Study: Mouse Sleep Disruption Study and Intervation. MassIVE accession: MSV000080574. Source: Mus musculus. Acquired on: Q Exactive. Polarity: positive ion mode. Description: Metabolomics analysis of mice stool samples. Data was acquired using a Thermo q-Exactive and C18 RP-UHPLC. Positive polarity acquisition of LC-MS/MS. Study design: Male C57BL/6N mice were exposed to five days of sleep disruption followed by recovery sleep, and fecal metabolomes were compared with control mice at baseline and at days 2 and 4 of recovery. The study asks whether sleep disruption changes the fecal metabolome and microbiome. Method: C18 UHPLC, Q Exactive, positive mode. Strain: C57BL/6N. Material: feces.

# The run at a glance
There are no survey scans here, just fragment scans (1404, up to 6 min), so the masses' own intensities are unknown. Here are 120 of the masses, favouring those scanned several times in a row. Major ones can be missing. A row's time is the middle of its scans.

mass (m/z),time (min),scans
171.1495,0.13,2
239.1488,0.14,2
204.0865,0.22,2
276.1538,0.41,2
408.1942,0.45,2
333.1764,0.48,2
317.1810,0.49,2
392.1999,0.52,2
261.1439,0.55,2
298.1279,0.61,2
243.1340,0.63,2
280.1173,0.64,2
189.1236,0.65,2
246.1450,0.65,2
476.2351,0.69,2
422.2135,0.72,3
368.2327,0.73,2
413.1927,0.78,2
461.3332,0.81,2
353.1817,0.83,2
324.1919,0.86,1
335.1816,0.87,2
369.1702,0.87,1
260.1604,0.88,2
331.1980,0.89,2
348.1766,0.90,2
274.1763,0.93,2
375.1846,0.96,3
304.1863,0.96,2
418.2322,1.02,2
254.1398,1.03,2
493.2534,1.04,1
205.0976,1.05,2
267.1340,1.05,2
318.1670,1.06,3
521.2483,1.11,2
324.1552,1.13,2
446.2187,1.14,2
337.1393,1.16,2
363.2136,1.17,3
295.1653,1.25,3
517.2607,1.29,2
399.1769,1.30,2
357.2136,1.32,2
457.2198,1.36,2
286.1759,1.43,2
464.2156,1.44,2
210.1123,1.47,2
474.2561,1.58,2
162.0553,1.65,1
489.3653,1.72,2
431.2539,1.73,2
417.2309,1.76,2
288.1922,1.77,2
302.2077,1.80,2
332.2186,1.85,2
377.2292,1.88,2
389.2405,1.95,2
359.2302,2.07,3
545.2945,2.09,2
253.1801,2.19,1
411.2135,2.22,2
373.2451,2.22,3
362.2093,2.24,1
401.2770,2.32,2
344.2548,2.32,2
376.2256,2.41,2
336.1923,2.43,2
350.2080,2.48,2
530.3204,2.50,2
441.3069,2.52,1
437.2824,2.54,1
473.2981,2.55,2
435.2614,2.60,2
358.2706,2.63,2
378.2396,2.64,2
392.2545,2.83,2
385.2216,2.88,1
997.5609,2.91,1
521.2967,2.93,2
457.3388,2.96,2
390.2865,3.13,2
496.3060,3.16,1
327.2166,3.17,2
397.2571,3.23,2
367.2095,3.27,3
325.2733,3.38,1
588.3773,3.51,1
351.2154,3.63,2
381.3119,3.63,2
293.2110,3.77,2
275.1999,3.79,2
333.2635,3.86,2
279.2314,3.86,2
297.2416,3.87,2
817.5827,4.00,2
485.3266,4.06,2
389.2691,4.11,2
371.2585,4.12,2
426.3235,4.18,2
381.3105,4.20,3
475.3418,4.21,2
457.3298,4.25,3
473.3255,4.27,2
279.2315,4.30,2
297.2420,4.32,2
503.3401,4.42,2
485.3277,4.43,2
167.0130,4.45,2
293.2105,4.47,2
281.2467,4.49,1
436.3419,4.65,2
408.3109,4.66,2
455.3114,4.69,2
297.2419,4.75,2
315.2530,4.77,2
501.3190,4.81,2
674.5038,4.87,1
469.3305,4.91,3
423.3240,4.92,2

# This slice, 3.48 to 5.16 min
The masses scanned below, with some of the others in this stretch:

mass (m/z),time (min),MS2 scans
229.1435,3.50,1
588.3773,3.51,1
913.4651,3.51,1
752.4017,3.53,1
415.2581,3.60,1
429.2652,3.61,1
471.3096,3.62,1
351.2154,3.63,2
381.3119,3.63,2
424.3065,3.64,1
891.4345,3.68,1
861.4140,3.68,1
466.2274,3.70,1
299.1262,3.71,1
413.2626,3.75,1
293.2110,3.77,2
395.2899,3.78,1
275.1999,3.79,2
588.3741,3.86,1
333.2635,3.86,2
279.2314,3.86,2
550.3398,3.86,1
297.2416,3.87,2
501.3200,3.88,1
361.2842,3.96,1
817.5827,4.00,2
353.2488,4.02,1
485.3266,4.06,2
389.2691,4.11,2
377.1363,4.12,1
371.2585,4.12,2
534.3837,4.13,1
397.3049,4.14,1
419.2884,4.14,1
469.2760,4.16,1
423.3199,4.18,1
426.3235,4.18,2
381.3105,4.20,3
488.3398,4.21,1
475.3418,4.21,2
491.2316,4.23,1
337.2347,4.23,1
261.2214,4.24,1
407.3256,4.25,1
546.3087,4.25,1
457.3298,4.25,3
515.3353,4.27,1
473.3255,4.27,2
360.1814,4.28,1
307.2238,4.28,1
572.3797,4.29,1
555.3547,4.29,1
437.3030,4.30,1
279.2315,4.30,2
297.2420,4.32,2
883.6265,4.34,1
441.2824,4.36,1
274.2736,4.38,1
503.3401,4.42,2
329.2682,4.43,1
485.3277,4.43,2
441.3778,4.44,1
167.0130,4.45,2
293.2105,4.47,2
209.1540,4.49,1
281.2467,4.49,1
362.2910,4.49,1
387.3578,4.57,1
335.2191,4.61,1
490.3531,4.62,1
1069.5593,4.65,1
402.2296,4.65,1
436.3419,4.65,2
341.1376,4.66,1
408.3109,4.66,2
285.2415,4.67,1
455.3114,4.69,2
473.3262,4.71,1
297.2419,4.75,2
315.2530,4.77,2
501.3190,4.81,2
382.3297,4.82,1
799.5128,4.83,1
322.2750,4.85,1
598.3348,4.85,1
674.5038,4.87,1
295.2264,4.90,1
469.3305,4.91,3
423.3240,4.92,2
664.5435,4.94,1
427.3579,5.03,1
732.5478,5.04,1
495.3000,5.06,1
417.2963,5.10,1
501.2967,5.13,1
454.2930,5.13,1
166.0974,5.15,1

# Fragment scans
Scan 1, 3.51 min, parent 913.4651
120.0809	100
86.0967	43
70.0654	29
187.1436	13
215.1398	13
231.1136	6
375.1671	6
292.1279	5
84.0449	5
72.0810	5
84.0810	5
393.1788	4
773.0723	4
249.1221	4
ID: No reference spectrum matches. Formula: undetermined. By mass alone: 86.0967 C5H12N+, 84.0449 C4H6NO+, 70.0654 C4H8N+. Commonly read as 86.0967 (leucine or isoleucine immonium), 70.0654 (proline immonium), though other structures fit.

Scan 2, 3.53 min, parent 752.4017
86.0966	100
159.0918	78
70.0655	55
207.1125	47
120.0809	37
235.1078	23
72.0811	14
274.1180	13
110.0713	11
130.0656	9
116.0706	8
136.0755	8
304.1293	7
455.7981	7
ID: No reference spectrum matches. Formula: undetermined. By mass alone: 159.0918 C10H11N2+, 130.0656 C9H8N+, 116.0706 C5H10NO2+, 110.0713 C5H8N3+, 86.0966 C5H12N+, 72.0811 C4H10N+, 70.0655 C4H8N+. Commonly read as 159.0918 (tryptophan immonium), 86.0966 (leucine or isoleucine immonium), 70.0655 (proline immonium), though other structures fit.

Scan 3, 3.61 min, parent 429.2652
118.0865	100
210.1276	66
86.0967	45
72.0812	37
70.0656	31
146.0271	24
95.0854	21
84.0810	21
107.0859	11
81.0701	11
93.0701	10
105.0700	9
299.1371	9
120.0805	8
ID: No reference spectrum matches. Formula: undetermined. By mass alone: 118.0865 C5H12NO2+, 107.0859 C8H11+, 105.0700 C8H9+, 95.0854 C7H11+, 93.0701 C7H9+, 86.0967 C5H12N+, 84.0810 C5H10N+, 81.0701 C6H9+, 72.0812 C4H10N+, 70.0656 C4H8N+. Commonly read as 86.0967 (leucine or isoleucine immonium), 84.0810 (lysine or pipecolate immonium), 70.0656 (proline immonium), though other structures fit.

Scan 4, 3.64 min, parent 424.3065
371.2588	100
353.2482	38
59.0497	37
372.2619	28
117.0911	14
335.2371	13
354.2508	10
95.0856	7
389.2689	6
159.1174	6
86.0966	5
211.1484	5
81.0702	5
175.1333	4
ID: [M+NH4]+ of C24H38O5; best candidate, uncertain: 7-Ketodeoxycholic acid, CC(CCC(=O)O)C1CCC2C3C(=O)CC4CC(O)CCC4(C)C3CC(O)C12C.
Annotated peaks: m/z 59.0497 C3H7O+ | m/z 81.0702 C6H9+ | m/z 95.0856 C7H11+ | m/z 117.0911 C6H13O2+ | m/z 159.1174 C12H15+ | m/z 175.1333 C9H19O3+ | m/z 211.1484 C16H19+ | m/z 335.2371 C24H31O+ | m/z 353.2482 C24H33O2+ | m/z 371.2588 C24H35O3+ loss of 2 H2O + NH3 | m/z 389.2689 C24H37O4+ loss of H2O + NH3
Candidates for C24H38O5 [M+NH4]+, with the chance of each: 0.51 7-Ketodeoxycholic acid, CC(CCC(=O)O)C1CCC2C3C(=O)CC4CC(O)CCC4(C)C3CC(O)C12C | 0.04 CC(CCC(=O)O)C1CCC2C3C(O)CC4CC(O)CCC4(C)C3C(=O)CC12C | 0.45 not listed

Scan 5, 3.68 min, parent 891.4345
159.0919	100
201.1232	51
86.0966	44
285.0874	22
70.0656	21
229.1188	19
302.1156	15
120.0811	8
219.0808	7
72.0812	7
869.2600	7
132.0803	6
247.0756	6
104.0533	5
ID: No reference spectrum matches. Formula: undetermined. By mass alone: 159.0919 C10H11N2+, 132.0803 C9H10N+, 86.0966 C5H12N+, 72.0812 C4H10N+, 70.0656 C4H8N+. Commonly read as 159.0919 (tryptophan immonium), 86.0966 (leucine or isoleucine immonium), 70.0656 (proline immonium), though other structures fit.

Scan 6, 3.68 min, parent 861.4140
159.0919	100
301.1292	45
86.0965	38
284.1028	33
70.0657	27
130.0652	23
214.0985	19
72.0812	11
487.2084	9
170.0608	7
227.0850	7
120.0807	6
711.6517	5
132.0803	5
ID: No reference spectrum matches. Formula: undetermined. By mass alone: 159.0919 C10H11N2+, 132.0803 C9H10N+, 130.0652 C9H8N+, 86.0965 C5H12N+, 72.0812 C4H10N+, 70.0657 C4H8N+. Commonly read as 159.0919 (tryptophan immonium), 130.0652 (indole methylene), 86.0965 (leucine or isoleucine immonium), though other structures fit.

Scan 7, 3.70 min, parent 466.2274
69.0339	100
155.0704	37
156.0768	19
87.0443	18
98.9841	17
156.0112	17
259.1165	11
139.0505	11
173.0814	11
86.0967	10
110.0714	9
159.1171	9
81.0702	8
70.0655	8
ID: [M+NH4]+ of C20H32O11; best candidate, uncertain: CC(O)CC(=O)OC(C)CC(=O)OC(C)CC(=O)OC(C)CC(=O)OC(C)CC(=O)O. This scan alone may not settle the call.
Annotated peaks: m/z 69.0339 C4H5O+ | m/z 81.0702 C6H9+ | m/z 87.0443 C4H7O2+ | m/z 155.0704 C8H11O3+ | m/z 159.1171 C12H15+ | m/z 173.0814 C8H13O4+ | m/z 259.1165 C12H19O6+
Candidates for C20H32O11 [M+NH4]+, with the chance of each: 0.51 CC(O)CC(=O)OC(C)CC(=O)OC(C)CC(=O)OC(C)CC(=O)OC(C)CC(=O)O | 0.49 not listed

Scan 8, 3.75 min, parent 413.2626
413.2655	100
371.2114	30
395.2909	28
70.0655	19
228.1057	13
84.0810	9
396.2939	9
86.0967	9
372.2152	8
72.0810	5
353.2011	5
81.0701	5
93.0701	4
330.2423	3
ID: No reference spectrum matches. Formula: undetermined. By mass alone: 93.0701 C7H9+, 86.0967 C5H12N+, 84.0810 C5H10N+, 81.0701 C6H9+, 72.0810 C4H10N+, 70.0655 C4H8N+. Commonly read as 86.0967 (leucine or isoleucine immonium), 84.0810 (lysine or pipecolate immonium), 70.0655 (proline immonium), though other structures fit.

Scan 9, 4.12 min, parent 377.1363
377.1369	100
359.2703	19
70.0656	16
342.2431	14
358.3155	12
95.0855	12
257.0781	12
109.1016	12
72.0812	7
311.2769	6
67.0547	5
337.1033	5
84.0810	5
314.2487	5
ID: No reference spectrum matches. Formula: undetermined. By mass alone: 109.1016 C8H13+, 95.0855 C7H11+, 84.0810 C5H10N+, 72.0812 C4H10N+, 70.0656 C4H8N+, 67.0547 C5H7+. Commonly read as 84.0810 (lysine or pipecolate immonium), 70.0656 (proline immonium), though other structures fit.

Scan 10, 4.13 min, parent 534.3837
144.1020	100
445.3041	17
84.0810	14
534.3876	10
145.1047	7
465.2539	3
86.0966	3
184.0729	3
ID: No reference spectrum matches. Ranked ion formulas (unconfirmed): C28H56NO6S+ 0.14. By mass alone: 84.0810 C5H10N+.

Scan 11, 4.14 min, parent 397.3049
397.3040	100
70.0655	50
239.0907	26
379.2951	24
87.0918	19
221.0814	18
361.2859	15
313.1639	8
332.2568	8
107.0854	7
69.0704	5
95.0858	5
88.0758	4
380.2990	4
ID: Best ion formula, uncertain: C22H41N2O4+.
Annotated peaks: m/z 69.0704 C5H9+ | m/z 70.0655 C4H8N+ | m/z 87.0918 C4H11N2+ | m/z 88.0758 C4H10NO+ | m/z 95.0858 C7H11+ | m/z 107.0854 C8H11+ | m/z 332.2568 C21H34NO2+ | m/z 361.2859 C22H37N2O2+ loss of 2 H2O | m/z 379.2951 C22H39N2O3+ loss of H2O | m/z 397.3040 C22H41N2O4+ precursor

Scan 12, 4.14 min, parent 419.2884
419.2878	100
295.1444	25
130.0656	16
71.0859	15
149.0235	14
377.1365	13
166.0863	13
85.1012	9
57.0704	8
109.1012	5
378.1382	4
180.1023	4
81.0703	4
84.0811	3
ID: Best ion formula, uncertain: C22H40N2NaO4+. This ion alone may not settle the call.
Annotated peaks: m/z 57.0704 C4H9+ | m/z 71.0859 C5H11+ | m/z 81.0703 C6H9+ | m/z 84.0811 C5H10N+ | m/z 85.1012 C6H13+ | m/z 109.1012 C8H13+ | m/z 130.0656 C9H8N+ | m/z 149.0235 C8H5O3+ | m/z 166.0863 C9H12NO2+ | m/z 180.1023 C10H14NO2+ | m/z 419.2878 C22H40N2NaO4+ precursor

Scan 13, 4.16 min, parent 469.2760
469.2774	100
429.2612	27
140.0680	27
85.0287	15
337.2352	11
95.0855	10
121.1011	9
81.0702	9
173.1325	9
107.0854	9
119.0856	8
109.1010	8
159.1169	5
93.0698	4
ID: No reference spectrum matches. Formula: undetermined. Mass differences fit C5H8O4 to 337.2352. By mass alone: 173.1325 C13H17+, 159.1169 C12H15+, 121.1011 C9H13+, 119.0856 C9H11+, 109.1010 C8H13+, 107.0854 C8H11+, 95.0855 C7H11+, 93.0698 C7H9+, 85.0287 C4H5O2+, 81.0702 C6H9+.

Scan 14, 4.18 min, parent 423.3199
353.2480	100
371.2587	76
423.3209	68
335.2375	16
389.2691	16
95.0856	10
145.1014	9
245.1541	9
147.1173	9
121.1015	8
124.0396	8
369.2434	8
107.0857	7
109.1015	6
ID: Best ion formula, uncertain: C24H43N2O4+. This scan alone may not settle the call. Much of the strong signal is not assigned to this ion.

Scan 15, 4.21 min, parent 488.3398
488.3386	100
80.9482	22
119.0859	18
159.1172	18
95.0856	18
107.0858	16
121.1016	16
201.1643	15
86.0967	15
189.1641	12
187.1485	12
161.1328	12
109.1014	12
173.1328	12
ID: Best ion formula, uncertain: C29H46NO5+. This ion alone may not settle the call.
Annotated peaks: m/z 95.0856 C7H11+ | m/z 107.0858 C8H11+ | m/z 109.1014 C8H13+ | m/z 119.0859 C9H11+ | m/z 121.1016 C9H13+ | m/z 159.1172 C12H15+ | m/z 161.1328 C12H17+ | m/z 173.1328 C13H17+ | m/z 187.1485 C14H19+ | m/z 189.1641 C14H21+ | m/z 201.1643 C15H21+ | m/z 488.3386 C29H46NO5+ precursor

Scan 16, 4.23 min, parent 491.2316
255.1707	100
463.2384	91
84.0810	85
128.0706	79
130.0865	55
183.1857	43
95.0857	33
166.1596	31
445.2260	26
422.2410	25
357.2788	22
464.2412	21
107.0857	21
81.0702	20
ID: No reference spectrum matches. Ranked ion formulas (unconfirmed): C32H31N2O3+ 0.32; C24H35N4O5S+ 0.10. Mass differences fit CO to 463.2384, CH2O2 to 445.2260. By mass alone: 166.1596 C11H20N+, 107.0857 C8H11+, 95.0857 C7H11+, 84.0810 C5H10N+, 81.0702 C6H9+. Commonly read as 84.0810 (lysine or pipecolate immonium), though other structures fit.

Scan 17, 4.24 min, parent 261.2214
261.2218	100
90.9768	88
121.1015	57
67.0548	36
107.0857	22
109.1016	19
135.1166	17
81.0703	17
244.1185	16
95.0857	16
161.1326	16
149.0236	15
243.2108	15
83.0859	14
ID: The ion is C18H29O+.
Annotated peaks: m/z 67.0548 C5H7+ loss of C13H22O | m/z 81.0703 C6H9+ loss of C12H20O | m/z 83.0859 C6H11+ loss of C12H18O | m/z 95.0857 C7H11+ loss of C11H18O | m/z 107.0857 C8H11+ loss of C10H18O | m/z 109.1016 C8H13+ loss of C10H16O | m/z 121.1015 C9H13+ loss of C9H16O | m/z 135.1166 C10H15+ loss of C8H14O | m/z 161.1326 C12H17+ loss of C6H12O | m/z 243.2108 C18H27+ loss of H2O | m/z 261.2218 C18H29O+ precursor

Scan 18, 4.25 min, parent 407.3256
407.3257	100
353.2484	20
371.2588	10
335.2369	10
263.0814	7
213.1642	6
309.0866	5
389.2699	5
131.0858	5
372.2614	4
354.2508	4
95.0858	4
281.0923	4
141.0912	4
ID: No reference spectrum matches. Formula: undetermined. By mass alone: 131.0858 C10H11+, 95.0858 C7H11+.

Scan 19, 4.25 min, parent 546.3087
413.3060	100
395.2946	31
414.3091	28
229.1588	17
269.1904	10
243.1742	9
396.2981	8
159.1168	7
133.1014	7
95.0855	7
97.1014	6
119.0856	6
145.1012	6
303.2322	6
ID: Best ion formula, uncertain: C27H48NO8S+.

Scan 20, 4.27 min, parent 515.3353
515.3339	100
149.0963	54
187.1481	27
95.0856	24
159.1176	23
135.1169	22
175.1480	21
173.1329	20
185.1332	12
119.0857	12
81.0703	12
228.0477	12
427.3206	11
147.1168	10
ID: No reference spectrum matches. Formula: undetermined. By mass alone: 173.1329 C13H17+, 159.1176 C12H15+, 147.1168 C11H15+, 135.1169 C10H15+, 119.0857 C9H11+, 95.0856 C7H11+, 81.0703 C6H9+.

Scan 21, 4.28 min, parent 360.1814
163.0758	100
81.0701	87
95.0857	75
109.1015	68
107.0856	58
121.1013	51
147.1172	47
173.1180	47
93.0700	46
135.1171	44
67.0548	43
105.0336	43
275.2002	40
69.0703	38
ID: Best ion formula, uncertain: C20H26NO5+.
Annotated peaks: m/z 67.0548 C5H7+ | m/z 69.0703 C5H9+ | m/z 81.0701 C6H9+ | m/z 93.0700 C7H9+ | m/z 95.0857 C7H11+ | m/z 105.0336 C7H5O+ | m/z 107.0856 C8H11+ | m/z 109.1015 C8H13+ | m/z 121.1013 C9H13+ | m/z 135.1171 C10H15+ | m/z 147.1172 C11H15+ | m/z 163.0758 C10H11O2+ loss of C10H15NO3 | m/z 173.1180 C9H17O3+ loss of C11H9NO2

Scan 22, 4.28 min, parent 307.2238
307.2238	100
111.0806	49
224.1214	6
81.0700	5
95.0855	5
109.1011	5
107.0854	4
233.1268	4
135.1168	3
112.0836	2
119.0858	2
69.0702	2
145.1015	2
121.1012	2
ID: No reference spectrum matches. Formula: undetermined. By mass alone: 109.1011 C8H13+, 107.0854 C8H11+, 95.0855 C7H11+, 81.0700 C6H9+.

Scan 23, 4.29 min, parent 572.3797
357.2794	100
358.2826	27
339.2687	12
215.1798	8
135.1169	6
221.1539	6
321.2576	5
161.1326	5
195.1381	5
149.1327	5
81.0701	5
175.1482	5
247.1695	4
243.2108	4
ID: The ion is C30H54NO9+. Much of the strong signal is not assigned to this ion.

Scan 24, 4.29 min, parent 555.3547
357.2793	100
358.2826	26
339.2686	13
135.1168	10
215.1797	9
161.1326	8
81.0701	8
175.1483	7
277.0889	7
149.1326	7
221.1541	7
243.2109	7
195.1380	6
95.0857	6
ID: Ion C30H51O9+, likely [M+H]+ of C30H50O9; structure open. Likely class: Steroids and steroid derivatives.
Annotated peaks: m/z 81.0701 C6H9+ | m/z 95.0857 C7H11+ | m/z 135.1168 C10H15+ | m/z 149.1326 C11H17+ | m/z 161.1326 C12H17+ | m/z 175.1483 C13H19+ | m/z 195.1380 C12H19O2+ | m/z 215.1797 C16H23+ | m/z 221.1541 C14H21O2+ | m/z 243.2109 C18H27+ | m/z 357.2793 C24H37O2+ loss of C6H14O7
Candidates for C30H50O9 [M+H]+, with the chance of each: 0.15 CC(CCC(=O)O)C1CCC2C3CC(OC4OC(CO)C(O)C(O)C4O)C4CC(O)CCC4(C)C3CCC12C | 0.09 CC(CCC(=O)O)C1CCC2C3CCC4CC(OC5OC(CO)C(O)C(O)C5O)CCC4(C)C3CC(O)C12C | 0.06 chenodeoxycholic acid-3-O-glucoside, CC(CCC(=O)O)C1CCC2C3C(O)CC4CC(OC5OC(CO)C(O)C(O)C5O)CCC4(C)C3CCC12C | 0.70 not listed

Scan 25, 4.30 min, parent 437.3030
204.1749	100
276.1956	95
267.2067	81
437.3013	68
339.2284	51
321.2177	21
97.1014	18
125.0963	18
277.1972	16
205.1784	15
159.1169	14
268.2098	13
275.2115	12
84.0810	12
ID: Best ion formula, uncertain: C24H41N2O5+.
Annotated peaks: m/z 84.0810 C5H10N+ | m/z 97.1014 C7H13+ | m/z 125.0963 C8H13O+ | m/z 159.1169 C12H15+ | m/z 204.1749 C14H22N+ | m/z 267.2067 C15H27N2O2+ loss of C9H14O3 | m/z 275.2115 C17H27N2O+ loss of C7H14O4 | m/z 276.1956 C17H26NO2+ loss of C7H15NO3 | m/z 321.2177 C18H29N2O3+ loss of C6H12O2 | m/z 339.2284 C18H31N2O4+ loss of C6H10O | m/z 437.3013 C24H41N2O5+ precursor

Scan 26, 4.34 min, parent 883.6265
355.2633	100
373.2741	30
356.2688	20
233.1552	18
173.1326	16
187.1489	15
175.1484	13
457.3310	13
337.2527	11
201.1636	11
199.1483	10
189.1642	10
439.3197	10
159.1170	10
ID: Tentatively the lipid CAR 17:2;O2 (C24H43NO6, [2M+H]+). This ion alone may not settle the call.
Annotated peaks: m/z 159.1170 C12H15+ | m/z 173.1326 C13H17+ | m/z 175.1484 C13H19+ | m/z 187.1489 C14H19+ | m/z 189.1642 C14H21+ | m/z 199.1483 C15H19+ | m/z 201.1636 C15H21+ | m/z 233.1552 C15H21O2+ | m/z 337.2527 C24H33O+ | m/z 355.2633 C24H35O2+ | m/z 373.2741 C24H37O3+ | m/z 457.3310 C29H45O4+

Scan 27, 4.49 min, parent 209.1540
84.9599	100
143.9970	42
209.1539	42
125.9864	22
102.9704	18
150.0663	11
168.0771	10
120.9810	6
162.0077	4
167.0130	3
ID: Best ion formula, uncertain: C13H21O2+. This ion alone may not settle the call. Much of the strong signal is not assigned to this ion.

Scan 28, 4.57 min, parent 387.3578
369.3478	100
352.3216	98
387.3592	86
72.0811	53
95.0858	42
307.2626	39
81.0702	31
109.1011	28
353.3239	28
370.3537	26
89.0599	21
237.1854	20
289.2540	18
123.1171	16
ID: Ion C22H47N2O3+, likely [M+H]+ of C22H46N2O3; structure open. This scan alone may not settle the call.
Annotated peaks: m/z 72.0811 C4H10N+ | m/z 81.0702 C6H9+ | m/z 95.0858 C7H11+ | m/z 109.1011 C8H13+ | m/z 123.1171 C9H15+ | m/z 352.3216 C22H42NO2+ loss of H2O + NH3 | m/z 369.3478 C22H45N2O2+ loss of H2O | m/z 387.3592 C22H47N2O3+ precursor

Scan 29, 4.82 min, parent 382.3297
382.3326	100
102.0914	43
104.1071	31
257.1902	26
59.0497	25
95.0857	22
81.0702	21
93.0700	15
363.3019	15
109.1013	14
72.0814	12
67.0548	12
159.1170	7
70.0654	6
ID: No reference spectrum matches. Ranked ion formulas (unconfirmed): C23H44NO3+ 0.29. By mass alone: 159.1170 C12H15+, 109.1013 C8H13+, 104.1071 C5H14NO+, 95.0857 C7H11+, 93.0700 C7H9+, 81.0702 C6H9+, 72.0814 C4H10N+, 70.0654 C4H8N+, 67.0548 C5H7+, 59.0497 C3H7O+. Commonly read as 104.1071 (choline), though other structures fit.

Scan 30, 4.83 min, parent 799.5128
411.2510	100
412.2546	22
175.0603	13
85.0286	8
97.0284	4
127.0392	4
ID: Best ion formula, uncertain: C48H72NaO8+.
Annotated peaks: m/z 85.0286 C4H5O2+ | m/z 175.0603 C7H11O5+

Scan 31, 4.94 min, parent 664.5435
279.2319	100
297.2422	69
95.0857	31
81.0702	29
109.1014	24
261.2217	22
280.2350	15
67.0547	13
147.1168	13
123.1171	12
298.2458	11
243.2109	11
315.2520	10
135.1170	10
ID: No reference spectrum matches. Formula: undetermined. By mass alone: 147.1168 C11H15+, 135.1170 C10H15+, 123.1171 C9H15+, 109.1014 C8H13+, 95.0857 C7H11+, 81.0702 C6H9+, 67.0547 C5H7+.

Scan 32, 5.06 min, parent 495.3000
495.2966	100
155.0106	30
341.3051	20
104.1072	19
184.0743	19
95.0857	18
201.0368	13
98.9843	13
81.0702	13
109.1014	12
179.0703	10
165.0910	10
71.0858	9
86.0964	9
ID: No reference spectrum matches. Formula: undetermined. By mass alone: 109.1014 C8H13+, 104.1072 C5H14NO+, 95.0857 C7H11+, 86.0964 C5H12N+, 81.0702 C6H9+, 71.0858 C5H11+. Commonly read as 104.1072 (choline), though other structures fit.

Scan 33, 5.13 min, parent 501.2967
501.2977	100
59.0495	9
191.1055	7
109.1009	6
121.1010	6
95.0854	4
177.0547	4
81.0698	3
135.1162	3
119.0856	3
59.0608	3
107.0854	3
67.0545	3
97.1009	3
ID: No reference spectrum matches. Formula: undetermined. By mass alone: 135.1162 C10H15+, 121.1010 C9H13+, 119.0856 C9H11+, 109.1009 C8H13+, 107.0854 C8H11+, 97.1009 C7H13+, 95.0854 C7H11+, 81.0698 C6H9+, 67.0545 C5H7+, 59.0608 C2H7N2+, 59.0495 C3H7O+.

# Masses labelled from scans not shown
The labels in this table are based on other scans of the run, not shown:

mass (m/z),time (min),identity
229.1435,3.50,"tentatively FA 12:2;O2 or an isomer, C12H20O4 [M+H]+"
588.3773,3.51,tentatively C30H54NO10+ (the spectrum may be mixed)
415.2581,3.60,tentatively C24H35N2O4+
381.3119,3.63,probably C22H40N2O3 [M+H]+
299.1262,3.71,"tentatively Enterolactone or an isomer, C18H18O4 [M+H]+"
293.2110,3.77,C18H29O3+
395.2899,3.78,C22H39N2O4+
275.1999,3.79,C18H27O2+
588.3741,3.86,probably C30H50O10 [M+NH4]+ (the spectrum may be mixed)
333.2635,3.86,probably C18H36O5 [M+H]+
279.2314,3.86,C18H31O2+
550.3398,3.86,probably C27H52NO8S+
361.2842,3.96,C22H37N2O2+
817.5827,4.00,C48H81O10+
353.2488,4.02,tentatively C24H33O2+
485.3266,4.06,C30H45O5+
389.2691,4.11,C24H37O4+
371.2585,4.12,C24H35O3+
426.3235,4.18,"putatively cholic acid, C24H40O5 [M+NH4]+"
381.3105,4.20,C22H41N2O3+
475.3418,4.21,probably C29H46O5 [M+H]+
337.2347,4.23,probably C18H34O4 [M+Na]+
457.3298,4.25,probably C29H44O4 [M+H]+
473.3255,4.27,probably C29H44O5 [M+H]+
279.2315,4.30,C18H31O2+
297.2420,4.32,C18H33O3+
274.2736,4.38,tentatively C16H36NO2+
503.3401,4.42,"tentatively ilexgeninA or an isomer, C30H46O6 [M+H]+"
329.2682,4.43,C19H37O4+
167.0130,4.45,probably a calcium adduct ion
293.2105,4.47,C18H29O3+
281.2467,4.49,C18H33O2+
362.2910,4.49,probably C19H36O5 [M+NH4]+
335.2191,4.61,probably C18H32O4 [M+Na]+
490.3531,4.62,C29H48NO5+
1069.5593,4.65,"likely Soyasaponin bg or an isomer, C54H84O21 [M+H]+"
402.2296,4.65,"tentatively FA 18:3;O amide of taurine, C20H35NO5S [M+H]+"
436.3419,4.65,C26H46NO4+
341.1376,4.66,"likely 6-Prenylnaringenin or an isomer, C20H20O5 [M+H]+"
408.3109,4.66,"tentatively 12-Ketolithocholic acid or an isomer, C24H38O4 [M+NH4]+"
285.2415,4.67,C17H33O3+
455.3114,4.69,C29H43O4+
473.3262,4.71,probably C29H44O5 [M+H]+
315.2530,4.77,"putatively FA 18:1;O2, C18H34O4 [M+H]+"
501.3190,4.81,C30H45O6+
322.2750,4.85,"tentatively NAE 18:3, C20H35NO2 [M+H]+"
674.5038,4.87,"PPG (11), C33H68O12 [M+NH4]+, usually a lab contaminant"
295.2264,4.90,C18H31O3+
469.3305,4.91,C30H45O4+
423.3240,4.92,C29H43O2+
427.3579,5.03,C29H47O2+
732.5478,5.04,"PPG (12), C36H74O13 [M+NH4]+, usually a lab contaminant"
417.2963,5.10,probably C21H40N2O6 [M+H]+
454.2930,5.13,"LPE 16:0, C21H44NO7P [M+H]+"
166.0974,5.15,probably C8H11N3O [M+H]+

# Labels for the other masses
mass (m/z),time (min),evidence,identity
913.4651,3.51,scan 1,unassigned
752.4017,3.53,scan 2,unassigned
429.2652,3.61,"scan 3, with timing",probably [M+Na]+ of the molecule that gives 424.3065 (tentatively 7-Ketodeoxycholic acid)
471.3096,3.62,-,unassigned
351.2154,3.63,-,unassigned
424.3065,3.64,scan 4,"tentatively 7-Ketodeoxycholic acid, C24H38O5 [M+NH4]+"
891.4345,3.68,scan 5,unassigned
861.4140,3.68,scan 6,unassigned
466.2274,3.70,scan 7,"tentatively CC(O)CC(=O)OC(C)CC(=O)OC(C)CC(=O)OC(C)CC(=O)OC(C)CC(=O)O, C20H32O11 [M+NH4]+"
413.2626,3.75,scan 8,unassigned
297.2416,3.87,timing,probably [M+H-2H2O]+ of the molecule that gives 333.2635 (C18H36O5)
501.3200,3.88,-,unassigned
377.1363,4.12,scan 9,unassigned
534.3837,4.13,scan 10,unassigned
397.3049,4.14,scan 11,tentatively C22H41N2O4+
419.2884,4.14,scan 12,tentatively C22H40N2NaO4+
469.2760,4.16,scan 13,unassigned
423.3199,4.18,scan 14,tentatively C24H43N2O4+ (the spectrum may be mixed)
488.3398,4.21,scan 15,tentatively C29H46NO5+
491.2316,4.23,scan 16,unassigned
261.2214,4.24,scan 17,C18H29O+
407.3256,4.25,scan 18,unassigned
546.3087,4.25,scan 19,tentatively C27H48NO8S+
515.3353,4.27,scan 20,unassigned
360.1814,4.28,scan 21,tentatively C20H26NO5+
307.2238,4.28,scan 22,unassigned
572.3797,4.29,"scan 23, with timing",probably [M+NH4]+ of the molecule that gives 555.3547 (C30H50O9)
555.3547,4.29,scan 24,probably C30H50O9 [M+H]+
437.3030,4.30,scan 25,tentatively C24H41N2O5+
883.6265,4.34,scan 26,"tentatively CAR 17:2;O2, C24H43NO6 [2M+H]+"
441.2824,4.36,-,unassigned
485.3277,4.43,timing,probably [M+H-H2O]+ of the molecule that gives 503.3401 (tentatively ilexgeninA or an isomer)
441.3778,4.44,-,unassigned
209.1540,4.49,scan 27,tentatively C13H21O2+ (the spectrum may be mixed)
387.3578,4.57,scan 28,probably C22H46N2O3 [M+H]+
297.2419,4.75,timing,probably [M+H-H2O]+ of the molecule that gives 315.2530 (putatively FA 18:1;O2)
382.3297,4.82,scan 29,unassigned
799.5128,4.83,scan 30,tentatively C48H72NaO8+
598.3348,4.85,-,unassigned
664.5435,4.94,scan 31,unassigned
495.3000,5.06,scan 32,unassigned
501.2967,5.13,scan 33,unassigned

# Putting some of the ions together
- At 3.64 min, 2 masses probably come from one molecule, tentatively 7-Ketodeoxycholic acid (C24H38O5): 424.3065 [M+NH4]+ and 429.2652 [M+Na]+.
- At 3.86 min, 2 masses probably come from one molecule, C18H36O5: 333.2635 [M+H]+ and 297.2416 [M+H-2H2O]+.
- At 4.29 min, 2 masses probably come from one molecule, C30H50O9: 555.3547 [M+H]+ and 572.3797 [M+NH4]+.
- At 4.42 min, 2 masses probably come from one molecule, tentatively ilexgeninA or an isomer (C30H46O6): 503.3401 [M+H]+ and 485.3277 [M+H-H2O]+.
- At 4.77 min, 2 masses probably come from one molecule, putatively FA 18:1;O2 (C18H34O4): 315.2530 [M+H]+ and 297.2419 [M+H-H2O]+.